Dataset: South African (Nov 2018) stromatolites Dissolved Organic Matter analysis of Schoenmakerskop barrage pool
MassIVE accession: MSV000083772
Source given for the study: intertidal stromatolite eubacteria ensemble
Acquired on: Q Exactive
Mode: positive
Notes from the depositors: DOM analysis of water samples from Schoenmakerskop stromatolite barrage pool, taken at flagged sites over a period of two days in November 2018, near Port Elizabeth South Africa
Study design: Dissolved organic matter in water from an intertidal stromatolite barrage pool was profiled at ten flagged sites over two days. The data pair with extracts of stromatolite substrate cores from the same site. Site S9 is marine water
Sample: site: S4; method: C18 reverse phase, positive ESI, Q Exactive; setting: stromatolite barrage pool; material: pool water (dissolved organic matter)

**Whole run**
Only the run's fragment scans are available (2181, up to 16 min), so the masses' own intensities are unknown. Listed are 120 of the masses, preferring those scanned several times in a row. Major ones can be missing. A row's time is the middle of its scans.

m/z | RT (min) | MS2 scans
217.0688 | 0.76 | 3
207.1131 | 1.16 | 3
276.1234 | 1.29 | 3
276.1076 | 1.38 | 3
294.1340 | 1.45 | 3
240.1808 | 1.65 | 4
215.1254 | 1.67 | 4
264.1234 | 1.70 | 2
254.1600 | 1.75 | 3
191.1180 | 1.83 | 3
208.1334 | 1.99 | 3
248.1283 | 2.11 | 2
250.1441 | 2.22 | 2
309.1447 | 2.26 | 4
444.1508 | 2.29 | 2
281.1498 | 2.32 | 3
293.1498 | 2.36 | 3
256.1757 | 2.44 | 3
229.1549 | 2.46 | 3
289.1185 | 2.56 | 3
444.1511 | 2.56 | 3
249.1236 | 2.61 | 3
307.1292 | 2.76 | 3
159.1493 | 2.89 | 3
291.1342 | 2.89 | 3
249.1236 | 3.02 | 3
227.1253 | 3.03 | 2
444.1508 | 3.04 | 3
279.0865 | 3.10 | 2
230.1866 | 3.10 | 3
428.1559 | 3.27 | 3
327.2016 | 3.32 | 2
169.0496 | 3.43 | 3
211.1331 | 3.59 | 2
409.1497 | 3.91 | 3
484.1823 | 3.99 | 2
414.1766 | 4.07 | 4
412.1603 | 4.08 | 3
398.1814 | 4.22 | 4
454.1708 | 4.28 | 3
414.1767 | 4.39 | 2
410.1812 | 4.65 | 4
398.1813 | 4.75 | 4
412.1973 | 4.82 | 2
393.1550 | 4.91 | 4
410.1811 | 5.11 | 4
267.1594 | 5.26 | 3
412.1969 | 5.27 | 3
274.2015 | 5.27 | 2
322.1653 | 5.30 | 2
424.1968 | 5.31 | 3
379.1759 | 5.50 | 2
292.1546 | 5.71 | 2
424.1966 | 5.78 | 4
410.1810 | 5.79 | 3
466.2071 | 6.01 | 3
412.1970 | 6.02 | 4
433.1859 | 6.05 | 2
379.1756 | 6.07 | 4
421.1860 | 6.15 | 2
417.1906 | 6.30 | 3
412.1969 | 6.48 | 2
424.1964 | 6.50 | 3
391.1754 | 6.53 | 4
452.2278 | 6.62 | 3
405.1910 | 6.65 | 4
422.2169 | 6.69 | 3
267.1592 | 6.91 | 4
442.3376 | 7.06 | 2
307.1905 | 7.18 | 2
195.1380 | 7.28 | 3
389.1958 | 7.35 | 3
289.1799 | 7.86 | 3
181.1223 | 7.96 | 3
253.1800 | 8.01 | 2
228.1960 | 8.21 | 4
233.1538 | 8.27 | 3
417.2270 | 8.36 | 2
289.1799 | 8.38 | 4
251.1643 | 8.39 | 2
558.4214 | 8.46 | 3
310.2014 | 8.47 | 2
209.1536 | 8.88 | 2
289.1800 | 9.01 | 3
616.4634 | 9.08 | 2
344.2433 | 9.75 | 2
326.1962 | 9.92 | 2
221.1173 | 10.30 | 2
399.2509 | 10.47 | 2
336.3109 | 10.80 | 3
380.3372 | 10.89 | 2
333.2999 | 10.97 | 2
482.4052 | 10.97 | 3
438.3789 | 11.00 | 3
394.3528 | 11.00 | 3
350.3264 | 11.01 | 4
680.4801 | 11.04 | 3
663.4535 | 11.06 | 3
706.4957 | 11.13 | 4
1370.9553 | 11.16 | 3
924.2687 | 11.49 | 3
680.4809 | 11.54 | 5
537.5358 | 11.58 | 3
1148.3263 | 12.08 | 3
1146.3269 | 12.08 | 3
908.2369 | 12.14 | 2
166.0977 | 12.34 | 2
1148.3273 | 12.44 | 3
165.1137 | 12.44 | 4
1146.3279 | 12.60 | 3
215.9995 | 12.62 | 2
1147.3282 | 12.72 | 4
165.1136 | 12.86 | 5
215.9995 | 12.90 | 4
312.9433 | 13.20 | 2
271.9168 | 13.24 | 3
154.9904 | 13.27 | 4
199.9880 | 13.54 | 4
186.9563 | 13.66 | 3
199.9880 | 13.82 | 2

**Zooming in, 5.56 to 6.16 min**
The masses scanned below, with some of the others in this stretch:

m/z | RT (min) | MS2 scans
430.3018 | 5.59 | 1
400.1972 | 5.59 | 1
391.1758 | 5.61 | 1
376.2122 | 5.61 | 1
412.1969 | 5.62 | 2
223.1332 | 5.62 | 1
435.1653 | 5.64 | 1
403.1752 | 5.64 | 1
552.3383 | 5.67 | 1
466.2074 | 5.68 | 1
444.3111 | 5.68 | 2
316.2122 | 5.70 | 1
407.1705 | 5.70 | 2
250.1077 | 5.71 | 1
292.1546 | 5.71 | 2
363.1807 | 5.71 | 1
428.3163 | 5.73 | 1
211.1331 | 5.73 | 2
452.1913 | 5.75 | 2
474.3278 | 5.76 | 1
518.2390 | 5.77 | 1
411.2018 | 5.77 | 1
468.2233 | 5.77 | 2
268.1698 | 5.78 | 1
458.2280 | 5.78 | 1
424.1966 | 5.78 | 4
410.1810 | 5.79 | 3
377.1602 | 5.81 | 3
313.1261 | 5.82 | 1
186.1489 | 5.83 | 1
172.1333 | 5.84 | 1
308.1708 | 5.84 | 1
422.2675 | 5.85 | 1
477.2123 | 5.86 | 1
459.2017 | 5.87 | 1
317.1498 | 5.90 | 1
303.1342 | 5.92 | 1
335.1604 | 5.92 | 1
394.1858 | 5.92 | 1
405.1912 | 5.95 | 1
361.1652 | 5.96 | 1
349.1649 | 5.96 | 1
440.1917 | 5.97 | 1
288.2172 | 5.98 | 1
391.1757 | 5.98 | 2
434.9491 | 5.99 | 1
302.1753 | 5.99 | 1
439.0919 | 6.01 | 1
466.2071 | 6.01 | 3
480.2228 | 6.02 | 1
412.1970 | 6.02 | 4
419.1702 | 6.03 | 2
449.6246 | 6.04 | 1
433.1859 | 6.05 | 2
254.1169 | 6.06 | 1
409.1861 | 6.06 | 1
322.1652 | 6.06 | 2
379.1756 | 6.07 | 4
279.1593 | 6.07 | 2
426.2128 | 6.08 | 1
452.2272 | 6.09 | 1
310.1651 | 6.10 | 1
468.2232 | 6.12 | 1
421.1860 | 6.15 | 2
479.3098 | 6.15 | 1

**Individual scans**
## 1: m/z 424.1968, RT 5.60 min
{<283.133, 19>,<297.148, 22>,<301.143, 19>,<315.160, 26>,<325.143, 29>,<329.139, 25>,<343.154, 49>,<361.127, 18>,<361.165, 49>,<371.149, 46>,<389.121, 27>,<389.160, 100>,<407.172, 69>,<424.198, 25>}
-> Likely formula C21H26O8 ([M+NH4]+, ion C21H30NO8+). (p = 0.95).
Peak assignments: 424.198 = precursor; 389.160 = C21H25O7+; 371.149 = C21H23O6+; 361.165 = C20H25O6+; 361.127 = C19H21O7+; 343.154 = C20H23O5+; 329.139 = C19H21O5+; 325.143 = C20H21O4+; 315.160 = C19H23O4+; 301.143 = C18H21O4+; 297.148 = C19H21O3+; 283.133 = C18H19O3+

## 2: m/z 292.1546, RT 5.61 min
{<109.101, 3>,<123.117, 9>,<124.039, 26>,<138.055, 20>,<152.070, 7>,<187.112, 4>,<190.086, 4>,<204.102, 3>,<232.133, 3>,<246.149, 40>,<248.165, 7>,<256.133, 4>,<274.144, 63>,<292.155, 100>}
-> Likely formula C16H21NO4 ([M+H]+, ion C16H22NO4+). (p = 0.95).
Peak assignments: 292.155 = precursor; 274.144 = C16H20NO3+; 256.133 = C16H18NO2+; 248.165 = C15H22NO2+; 246.149 = C15H20NO2+; 232.133 = C14H18NO2+; 204.102 = C12H14NO2+; 190.086 = C11H12NO2+; 187.112 = C13H15O+; 152.070 = C8H10NO2+; 138.055 = C7H8NO2+; 124.039 = C6H6NO2+; 123.117 = C9H15+; 109.101 = C8H13+

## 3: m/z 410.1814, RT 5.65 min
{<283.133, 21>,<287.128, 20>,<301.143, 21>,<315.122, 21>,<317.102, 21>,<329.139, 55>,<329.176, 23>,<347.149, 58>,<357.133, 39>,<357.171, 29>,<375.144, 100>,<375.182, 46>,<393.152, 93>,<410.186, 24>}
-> Likely formula C20H24O8 ([M+NH4]+, ion C20H28NO8+). (p = 0.92).
Peak assignments: 375.144 = C20H23O7+; 357.133 = C20H21O6+; 347.149 = C19H23O6+; 329.139 = C19H21O5+; 317.102 = C17H17O6+; 315.122 = C18H19O5+; 301.143 = C18H21O4+; 287.128 = C17H19O4+; 283.133 = C18H19O3+

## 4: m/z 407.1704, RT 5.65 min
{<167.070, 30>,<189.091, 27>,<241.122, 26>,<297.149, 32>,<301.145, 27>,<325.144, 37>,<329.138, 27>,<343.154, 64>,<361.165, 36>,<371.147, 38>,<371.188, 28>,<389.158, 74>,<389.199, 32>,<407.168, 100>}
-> Appears at about the same time as scan 1, and the two masses fit one molecule, C21H26O8, as [M+NH4]+ there and [M+H]+ here. The ion is then C21H27O8+.
Peak assignments: 407.168 = precursor; 361.165 = C20H25O6+; 343.154 = C20H23O5+; 329.138 = C19H21O5+; 325.144 = C20H21O4+; 297.149 = C19H21O3+; 241.122 = C16H17O2+; 189.091 = C12H13O2+; 167.070 = C9H11O3+

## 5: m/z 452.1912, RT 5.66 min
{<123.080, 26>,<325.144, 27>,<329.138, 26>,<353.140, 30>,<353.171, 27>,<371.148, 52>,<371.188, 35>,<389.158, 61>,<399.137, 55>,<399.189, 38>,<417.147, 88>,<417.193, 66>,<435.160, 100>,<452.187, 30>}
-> Tentative composition C22H30NO9+. (p = 0.56).
Peak assignments: 452.187 = precursor; 399.189 = C19H29NO8+•; 329.138 = C19H21O5+; 325.144 = C20H21O4+; 123.080 = C8H11O+

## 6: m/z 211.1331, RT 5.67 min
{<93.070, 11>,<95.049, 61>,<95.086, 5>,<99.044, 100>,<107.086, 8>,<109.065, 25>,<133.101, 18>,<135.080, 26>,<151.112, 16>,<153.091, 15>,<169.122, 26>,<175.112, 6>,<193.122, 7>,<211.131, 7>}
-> Ion formula C12H19O3+; adduct and structure open. (p = 1.00).
Peak assignments: 211.131 = precursor; 193.122 = C12H17O2+; 175.112 = C12H15O+; 169.122 = C10H17O2+; 153.091 = C9H13O2+; 151.112 = C10H15O+; 109.065 = C7H9O+; 107.086 = C8H11+; 99.044 = C5H7O2+; 95.086 = C7H11+; 95.049 = C6H7O+; 93.070 = C7H9+

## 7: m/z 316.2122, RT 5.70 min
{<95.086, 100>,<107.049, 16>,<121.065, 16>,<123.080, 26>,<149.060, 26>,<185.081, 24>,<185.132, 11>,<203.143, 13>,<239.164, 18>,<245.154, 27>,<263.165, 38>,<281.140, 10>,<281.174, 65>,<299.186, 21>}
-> Ion formula C16H30NO5+; adduct and structure open. (p = 0.99).
Peak assignments: 299.186 = C16H27O5+; 281.174 = C16H25O4+; 263.165 = C16H23O3+; 245.154 = C16H21O2+; 239.164 = C14H23O3+; 203.143 = C14H19O+; 185.132 = C14H17+; 185.081 = C9H13O4+; 149.060 = C9H9O2+; 123.080 = C8H11O+; 121.065 = C8H9O+; 107.049 = C7H7O+; 95.086 = C7H11+

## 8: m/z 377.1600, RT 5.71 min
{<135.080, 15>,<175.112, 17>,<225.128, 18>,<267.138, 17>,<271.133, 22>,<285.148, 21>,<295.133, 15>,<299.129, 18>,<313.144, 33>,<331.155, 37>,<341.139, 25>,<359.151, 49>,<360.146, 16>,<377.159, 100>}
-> Ion formula C20H25O7+; adduct and structure open. (p = 1.00).
Peak assignments: 377.159 = precursor; 341.139 = C20H21O5+; 331.155 = C19H23O5+; 313.144 = C19H21O4+; 299.129 = C18H19O4+; 295.133 = C19H19O3+; 285.148 = C18H21O3+; 271.133 = C17H19O3+; 267.138 = C18H19O2+; 225.128 = C16H17O+; 175.112 = C12H15O+

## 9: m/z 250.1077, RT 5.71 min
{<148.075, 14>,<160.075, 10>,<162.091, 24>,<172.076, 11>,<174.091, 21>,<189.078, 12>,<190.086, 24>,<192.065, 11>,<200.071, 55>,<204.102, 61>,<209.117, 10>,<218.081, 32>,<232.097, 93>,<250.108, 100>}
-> Likely formula C13H15NO4 ([M+H]+, ion C13H16NO4+). (p = 0.70).
Peak assignments: 250.108 = precursor; 232.097 = C13H14NO3+; 218.081 = C12H12NO3+; 204.102 = C12H14NO2+; 200.071 = C12H10NO2+; 192.065 = C10H10NO3+; 190.086 = C11H12NO2+; 189.078 = C11H11NO2+•; 174.091 = C11H12NO+; 172.076 = C11H10NO+; 162.091 = C10H12NO+; 160.075 = C10H10NO+; 148.075 = C9H10NO+

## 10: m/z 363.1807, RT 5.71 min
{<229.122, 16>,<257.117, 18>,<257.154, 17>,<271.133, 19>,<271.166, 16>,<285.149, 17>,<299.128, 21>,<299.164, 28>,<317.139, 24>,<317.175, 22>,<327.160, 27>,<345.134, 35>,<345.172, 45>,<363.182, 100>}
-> Likely formula C20H26O6 ([M+H]+, ion C20H27O6+). (p = 0.83).
Peak assignments: 363.182 = precursor; 327.160 = C20H23O4+; 317.175 = C19H25O4+; 317.139 = C18H21O5+; 299.164 = C19H23O3+; 299.128 = C18H19O4+; 285.149 = C18H21O3+; 271.133 = C17H19O3+; 257.154 = C17H21O2+; 257.117 = C16H17O3+; 229.122 = C15H17O2+

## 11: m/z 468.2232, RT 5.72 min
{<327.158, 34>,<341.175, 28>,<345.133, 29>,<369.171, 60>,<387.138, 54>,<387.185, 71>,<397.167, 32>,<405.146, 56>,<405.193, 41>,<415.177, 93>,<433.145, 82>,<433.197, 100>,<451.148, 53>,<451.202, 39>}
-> Likely formula C23H30O9 ([M+NH4]+, ion C23H34NO9+).

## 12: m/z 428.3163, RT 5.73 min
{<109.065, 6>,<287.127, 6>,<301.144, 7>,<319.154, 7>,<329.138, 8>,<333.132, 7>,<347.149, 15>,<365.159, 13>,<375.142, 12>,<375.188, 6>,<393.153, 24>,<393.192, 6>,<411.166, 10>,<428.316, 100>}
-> Low-mass fragments fit 109.065 C7H9O+.

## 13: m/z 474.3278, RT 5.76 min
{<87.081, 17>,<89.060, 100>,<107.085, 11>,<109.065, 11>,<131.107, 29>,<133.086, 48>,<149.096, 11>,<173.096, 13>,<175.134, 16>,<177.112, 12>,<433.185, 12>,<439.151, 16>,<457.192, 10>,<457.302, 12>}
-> Likely formula C21H44O10 ([M+NH4]+, ion C21H48NO10+). (p = 0.76). Class: Organooxygen compounds.
Peak assignments: 177.112 = C8H17O4+; 175.134 = C9H19O3+; 173.096 = C12H13O+; 149.096 = C10H13O+; 131.107 = C7H15O2+; 109.065 = C7H9O+; 107.085 = C8H11+; 89.060 = C4H9O2+; 87.081 = C5H11O+

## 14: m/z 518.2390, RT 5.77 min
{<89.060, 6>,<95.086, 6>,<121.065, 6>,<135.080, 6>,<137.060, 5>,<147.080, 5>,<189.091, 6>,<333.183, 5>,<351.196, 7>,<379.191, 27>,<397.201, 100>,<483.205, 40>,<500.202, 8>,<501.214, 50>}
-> Likely formula C27H32O9 ([M+NH4]+, ion C27H36NO9+). (p = 0.95).
Peak assignments: 397.201 = C24H29O5+; 379.191 = C24H27O4+; 351.196 = C23H27O3+; 189.091 = C12H13O2+; 147.080 = C10H11O+; 137.060 = C8H9O2+; 121.065 = C8H9O+; 95.086 = C7H11+; 89.060 = C4H9O2+

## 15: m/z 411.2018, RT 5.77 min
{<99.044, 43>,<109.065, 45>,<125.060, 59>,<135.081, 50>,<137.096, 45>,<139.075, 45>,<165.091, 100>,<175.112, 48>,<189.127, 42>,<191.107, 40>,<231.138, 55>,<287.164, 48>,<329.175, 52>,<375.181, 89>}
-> Likely formula C21H30O8 ([M+H]+, ion C21H31O8+). (p = 0.80).
Peak assignments: 375.181 = C21H27O6+; 329.175 = C20H25O4+; 287.164 = C18H23O3+; 231.138 = C15H19O2+; 191.107 = C12H15O2+; 189.127 = C13H17O+; 175.112 = C12H15O+; 165.091 = C10H13O2+; 139.075 = C8H11O2+; 137.096 = C9H13O+; 125.060 = C7H9O2+; 109.065 = C7H9O+; 99.044 = C5H7O2+

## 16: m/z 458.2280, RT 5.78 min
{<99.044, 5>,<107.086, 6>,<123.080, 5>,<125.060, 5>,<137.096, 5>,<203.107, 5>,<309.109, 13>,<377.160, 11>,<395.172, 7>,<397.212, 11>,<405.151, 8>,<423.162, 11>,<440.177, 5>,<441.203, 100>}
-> Tentative composition C24H32N3O6+. (p = 0.69).
Peak assignments: 441.203 = C24H29N2O6+; 397.212 = C23H29N2O4+; 309.109 = C14H17N2O6+; 203.107 = C13H15O2+; 137.096 = C9H13O+; 125.060 = C7H9O2+; 123.080 = C8H11O+; 107.086 = C8H11+; 99.044 = C5H7O2+

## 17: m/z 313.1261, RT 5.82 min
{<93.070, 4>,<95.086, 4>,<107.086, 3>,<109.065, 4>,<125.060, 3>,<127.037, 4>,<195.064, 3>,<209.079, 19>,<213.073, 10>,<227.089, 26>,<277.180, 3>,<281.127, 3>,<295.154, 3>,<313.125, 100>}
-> Likely formula C13H22O7 ([M+Na]+, ion C13H22NaO7+). (p = 0.97).
Peak assignments: 313.125 = precursor; 227.089 = C9H16NaO5+; 213.073 = C8H14NaO5+; 209.079 = C9H14NaO4+; 195.064 = C10H11O4+; 127.037 = C4H8NaO3+; 125.060 = C7H9O2+; 109.065 = C7H9O+; 107.086 = C8H11+; 95.086 = C7H11+; 93.070 = C7H9+

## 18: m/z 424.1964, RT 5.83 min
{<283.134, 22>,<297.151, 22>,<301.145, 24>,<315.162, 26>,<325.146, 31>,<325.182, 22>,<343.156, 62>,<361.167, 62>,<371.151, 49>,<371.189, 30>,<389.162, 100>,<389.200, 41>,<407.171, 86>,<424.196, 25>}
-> Ion formula C21H30NO8+; adduct and structure open. This scan alone may not settle the call.

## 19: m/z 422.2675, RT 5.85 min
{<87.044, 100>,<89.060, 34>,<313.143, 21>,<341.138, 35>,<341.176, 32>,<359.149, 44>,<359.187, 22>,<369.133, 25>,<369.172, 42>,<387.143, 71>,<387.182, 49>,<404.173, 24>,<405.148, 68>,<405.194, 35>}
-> Low-mass fragments fit 89.060 C4H9O2+, 87.044 C4H7O2+. Commonly read as 89.060 (polyethylene glycol unit), though other structures fit.

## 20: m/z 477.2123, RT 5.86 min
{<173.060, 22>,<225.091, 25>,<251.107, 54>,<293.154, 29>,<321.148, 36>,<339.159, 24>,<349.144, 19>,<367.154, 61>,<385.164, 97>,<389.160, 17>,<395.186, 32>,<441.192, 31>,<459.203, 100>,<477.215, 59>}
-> Precursor loses 2 H2O to 441.192.

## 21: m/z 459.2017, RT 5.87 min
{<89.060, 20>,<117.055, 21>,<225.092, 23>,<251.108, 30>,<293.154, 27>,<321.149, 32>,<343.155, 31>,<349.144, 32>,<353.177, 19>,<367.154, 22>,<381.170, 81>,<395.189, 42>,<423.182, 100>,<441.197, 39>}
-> Low-mass fragments fit 117.055 C5H9O3+, 89.060 C4H9O2+. Commonly read as 89.060 (polyethylene glycol unit), though other structures fit.

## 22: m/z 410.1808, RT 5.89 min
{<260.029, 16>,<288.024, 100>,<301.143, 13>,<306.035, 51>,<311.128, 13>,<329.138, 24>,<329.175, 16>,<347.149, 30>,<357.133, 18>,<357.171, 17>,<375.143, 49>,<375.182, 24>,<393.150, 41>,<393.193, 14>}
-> Likely formula C20H24O8 ([M+NH4]+, ion C20H28NO8+).

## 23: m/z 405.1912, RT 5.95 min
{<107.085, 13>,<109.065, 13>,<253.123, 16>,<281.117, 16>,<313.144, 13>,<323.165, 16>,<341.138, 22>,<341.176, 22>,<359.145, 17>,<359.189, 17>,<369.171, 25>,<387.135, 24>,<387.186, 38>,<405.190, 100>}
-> Likely formula C22H28O7 ([M+H]+, ion C22H29O7+). (p = 0.84).
Peak assignments: 405.190 = precursor; 369.171 = C22H25O5+; 341.176 = C21H25O4+; 341.138 = C20H21O5+; 323.165 = C21H23O3+; 313.144 = C19H21O4+; 253.123 = C17H17O2+; 109.065 = C7H9O+; 107.085 = C8H11+

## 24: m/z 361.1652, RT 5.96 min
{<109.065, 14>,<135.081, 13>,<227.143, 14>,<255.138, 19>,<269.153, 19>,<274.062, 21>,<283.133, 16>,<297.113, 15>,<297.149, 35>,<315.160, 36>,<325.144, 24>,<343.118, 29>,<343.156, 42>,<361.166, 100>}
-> Likely formula C20H24O6 ([M+H]+, ion C20H25O6+). (p = 0.76).
Peak assignments: 361.166 = precursor; 325.144 = C20H21O4+; 315.160 = C19H23O4+; 297.149 = C19H21O3+; 297.113 = C18H17O4+; 283.133 = C18H19O3+; 269.153 = C18H21O2+; 255.138 = C17H19O2+; 227.143 = C16H19O+; 109.065 = C7H9O+

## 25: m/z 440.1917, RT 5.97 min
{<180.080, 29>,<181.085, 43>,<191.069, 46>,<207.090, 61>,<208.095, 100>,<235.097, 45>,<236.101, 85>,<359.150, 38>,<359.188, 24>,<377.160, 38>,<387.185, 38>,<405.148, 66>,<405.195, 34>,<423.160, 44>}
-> Tentative composition C21H30NO9+.

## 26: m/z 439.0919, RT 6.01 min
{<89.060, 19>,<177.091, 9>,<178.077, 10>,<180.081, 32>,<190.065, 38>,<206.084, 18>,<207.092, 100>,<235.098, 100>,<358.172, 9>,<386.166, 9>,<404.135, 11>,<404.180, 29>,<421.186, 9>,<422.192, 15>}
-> Low-mass fragments fit 89.060 C4H9O2+. Commonly read as 89.060 (polyethylene glycol unit), though other structures fit. Candidate ion formulas, none certain: C17H19N4O8S+ 0.45.

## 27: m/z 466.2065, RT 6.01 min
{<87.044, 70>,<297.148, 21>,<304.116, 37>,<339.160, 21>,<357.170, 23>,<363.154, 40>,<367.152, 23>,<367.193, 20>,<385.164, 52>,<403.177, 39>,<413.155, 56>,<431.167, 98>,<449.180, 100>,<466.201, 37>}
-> Precursor loses NH3 to 449.180. Low-mass fragments fit 87.044 C4H7O2+.

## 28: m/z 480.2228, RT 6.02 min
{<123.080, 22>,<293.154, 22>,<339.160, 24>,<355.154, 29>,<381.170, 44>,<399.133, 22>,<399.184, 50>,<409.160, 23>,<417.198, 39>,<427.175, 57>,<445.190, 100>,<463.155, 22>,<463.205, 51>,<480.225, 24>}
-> Tentative composition C24H34NO9+. (p = 0.82).
Peak assignments: 480.225 = precursor; 427.175 = C24H27O7+; 417.198 = C19H31NO9+•; 381.170 = C23H25O5+; 355.154 = C21H23O5+; 339.160 = C21H23O4+; 123.080 = C8H11O+

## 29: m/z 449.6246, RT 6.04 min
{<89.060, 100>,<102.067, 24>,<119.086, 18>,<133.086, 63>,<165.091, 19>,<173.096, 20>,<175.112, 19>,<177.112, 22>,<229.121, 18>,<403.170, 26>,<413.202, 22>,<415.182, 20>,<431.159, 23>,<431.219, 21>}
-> Low-mass fragments fit 165.091 C10H13O2+, 119.086 C9H11+, 89.060 C4H9O2+. Commonly read as 89.060 (polyethylene glycol unit), though other structures fit.

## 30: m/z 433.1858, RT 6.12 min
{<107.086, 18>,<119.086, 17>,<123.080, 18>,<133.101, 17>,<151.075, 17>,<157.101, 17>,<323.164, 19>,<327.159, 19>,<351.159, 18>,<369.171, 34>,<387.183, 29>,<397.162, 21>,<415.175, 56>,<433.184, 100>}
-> Ion formula C23H29O8+; adduct and structure open. (p = 1.00).
Peak assignments: 433.184 = precursor; 415.175 = C23H27O7+; 351.159 = C22H23O4+; 327.159 = C20H23O4+; 323.164 = C21H23O3+; 157.101 = C12H13+; 151.075 = C9H11O2+; 123.080 = C8H11O+; 119.086 = C9H11+; 107.086 = C8H11+

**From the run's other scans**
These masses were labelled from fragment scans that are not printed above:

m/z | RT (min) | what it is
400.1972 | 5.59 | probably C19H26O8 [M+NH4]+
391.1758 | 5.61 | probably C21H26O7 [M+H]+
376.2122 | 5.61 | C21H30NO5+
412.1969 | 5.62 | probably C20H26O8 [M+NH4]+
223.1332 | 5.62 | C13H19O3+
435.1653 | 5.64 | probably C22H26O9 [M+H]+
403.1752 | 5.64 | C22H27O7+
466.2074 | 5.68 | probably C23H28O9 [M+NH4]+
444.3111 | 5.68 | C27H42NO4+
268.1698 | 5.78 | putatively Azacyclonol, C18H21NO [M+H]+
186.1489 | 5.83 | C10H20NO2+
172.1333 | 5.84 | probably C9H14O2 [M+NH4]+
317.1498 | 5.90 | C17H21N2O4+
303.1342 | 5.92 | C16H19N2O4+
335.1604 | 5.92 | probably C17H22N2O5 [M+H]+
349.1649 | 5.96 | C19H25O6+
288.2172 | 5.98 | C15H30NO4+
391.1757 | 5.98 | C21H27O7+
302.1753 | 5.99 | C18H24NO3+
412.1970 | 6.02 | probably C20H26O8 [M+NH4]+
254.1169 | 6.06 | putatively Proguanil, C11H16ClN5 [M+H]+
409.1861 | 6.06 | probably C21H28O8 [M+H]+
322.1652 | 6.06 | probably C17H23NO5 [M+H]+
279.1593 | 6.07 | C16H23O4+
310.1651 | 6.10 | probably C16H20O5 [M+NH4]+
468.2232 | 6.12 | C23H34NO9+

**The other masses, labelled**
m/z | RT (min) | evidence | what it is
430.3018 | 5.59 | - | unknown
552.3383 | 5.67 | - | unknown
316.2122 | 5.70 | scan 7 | C16H30NO5+
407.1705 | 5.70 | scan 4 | probably C21H26O8 [M+H]+
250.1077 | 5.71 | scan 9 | probably C13H15NO4 [M+H]+
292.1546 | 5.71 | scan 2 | probably C16H21NO4 [M+H]+
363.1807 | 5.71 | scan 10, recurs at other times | probably C20H26O6 [M+H]+ (perhaps background, or a peak's tail)
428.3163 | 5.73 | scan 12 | unknown
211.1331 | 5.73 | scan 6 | C12H19O3+
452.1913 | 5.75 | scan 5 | tentatively C22H30NO9+
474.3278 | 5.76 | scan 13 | probably C21H44O10 [M+NH4]+
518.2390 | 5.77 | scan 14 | probably C27H32O9 [M+NH4]+
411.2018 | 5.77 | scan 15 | probably C21H30O8 [M+H]+
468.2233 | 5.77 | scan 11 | probably C23H30O9 [M+NH4]+
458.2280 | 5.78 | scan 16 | tentatively C24H32N3O6+
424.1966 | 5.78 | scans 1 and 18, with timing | probably [M+NH4]+ of the molecule that gives 407.1705 (C21H26O8)
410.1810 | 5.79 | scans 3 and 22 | probably C20H24O8 [M+NH4]+
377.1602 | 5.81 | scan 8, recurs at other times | C20H25O7+ (perhaps background, or a peak's tail)
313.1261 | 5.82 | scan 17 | probably C13H22O7 [M+Na]+
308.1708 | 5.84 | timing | probably [M+NH4]+ of the molecule that gives 313.1261 (C13H22O7)
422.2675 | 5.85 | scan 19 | unknown
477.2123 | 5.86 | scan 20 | unknown
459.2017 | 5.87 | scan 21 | unknown
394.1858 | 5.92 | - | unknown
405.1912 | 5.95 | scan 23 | probably C22H28O7 [M+H]+
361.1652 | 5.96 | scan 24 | probably C20H24O6 [M+H]+
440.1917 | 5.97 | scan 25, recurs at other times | tentatively C21H30NO9+ (perhaps background, or a peak's tail)
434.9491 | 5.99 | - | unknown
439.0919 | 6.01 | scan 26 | unknown
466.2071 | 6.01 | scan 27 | unknown
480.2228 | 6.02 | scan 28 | tentatively C24H34NO9+
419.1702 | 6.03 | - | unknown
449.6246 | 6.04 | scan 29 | unknown
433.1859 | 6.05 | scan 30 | C23H29O8+
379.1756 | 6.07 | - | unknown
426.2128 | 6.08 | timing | probably [M+NH4]+ of the molecule that gives 409.1861 (C21H28O8)
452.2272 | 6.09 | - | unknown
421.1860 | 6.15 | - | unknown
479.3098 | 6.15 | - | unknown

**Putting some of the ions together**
- At 5.70 min, 2 masses probably come from one molecule, C21H26O8: 407.1705 [M+H]+ and 424.1966 [M+NH4]+.
- At 5.82 min, 2 masses probably come from one molecule, C13H22O7: 313.1261 [M+Na]+ and 308.1708 [M+NH4]+.
- At 6.06 min, 2 masses probably come from one molecule, C21H28O8: 409.1861 [M+H]+ and 426.2128 [M+NH4]+.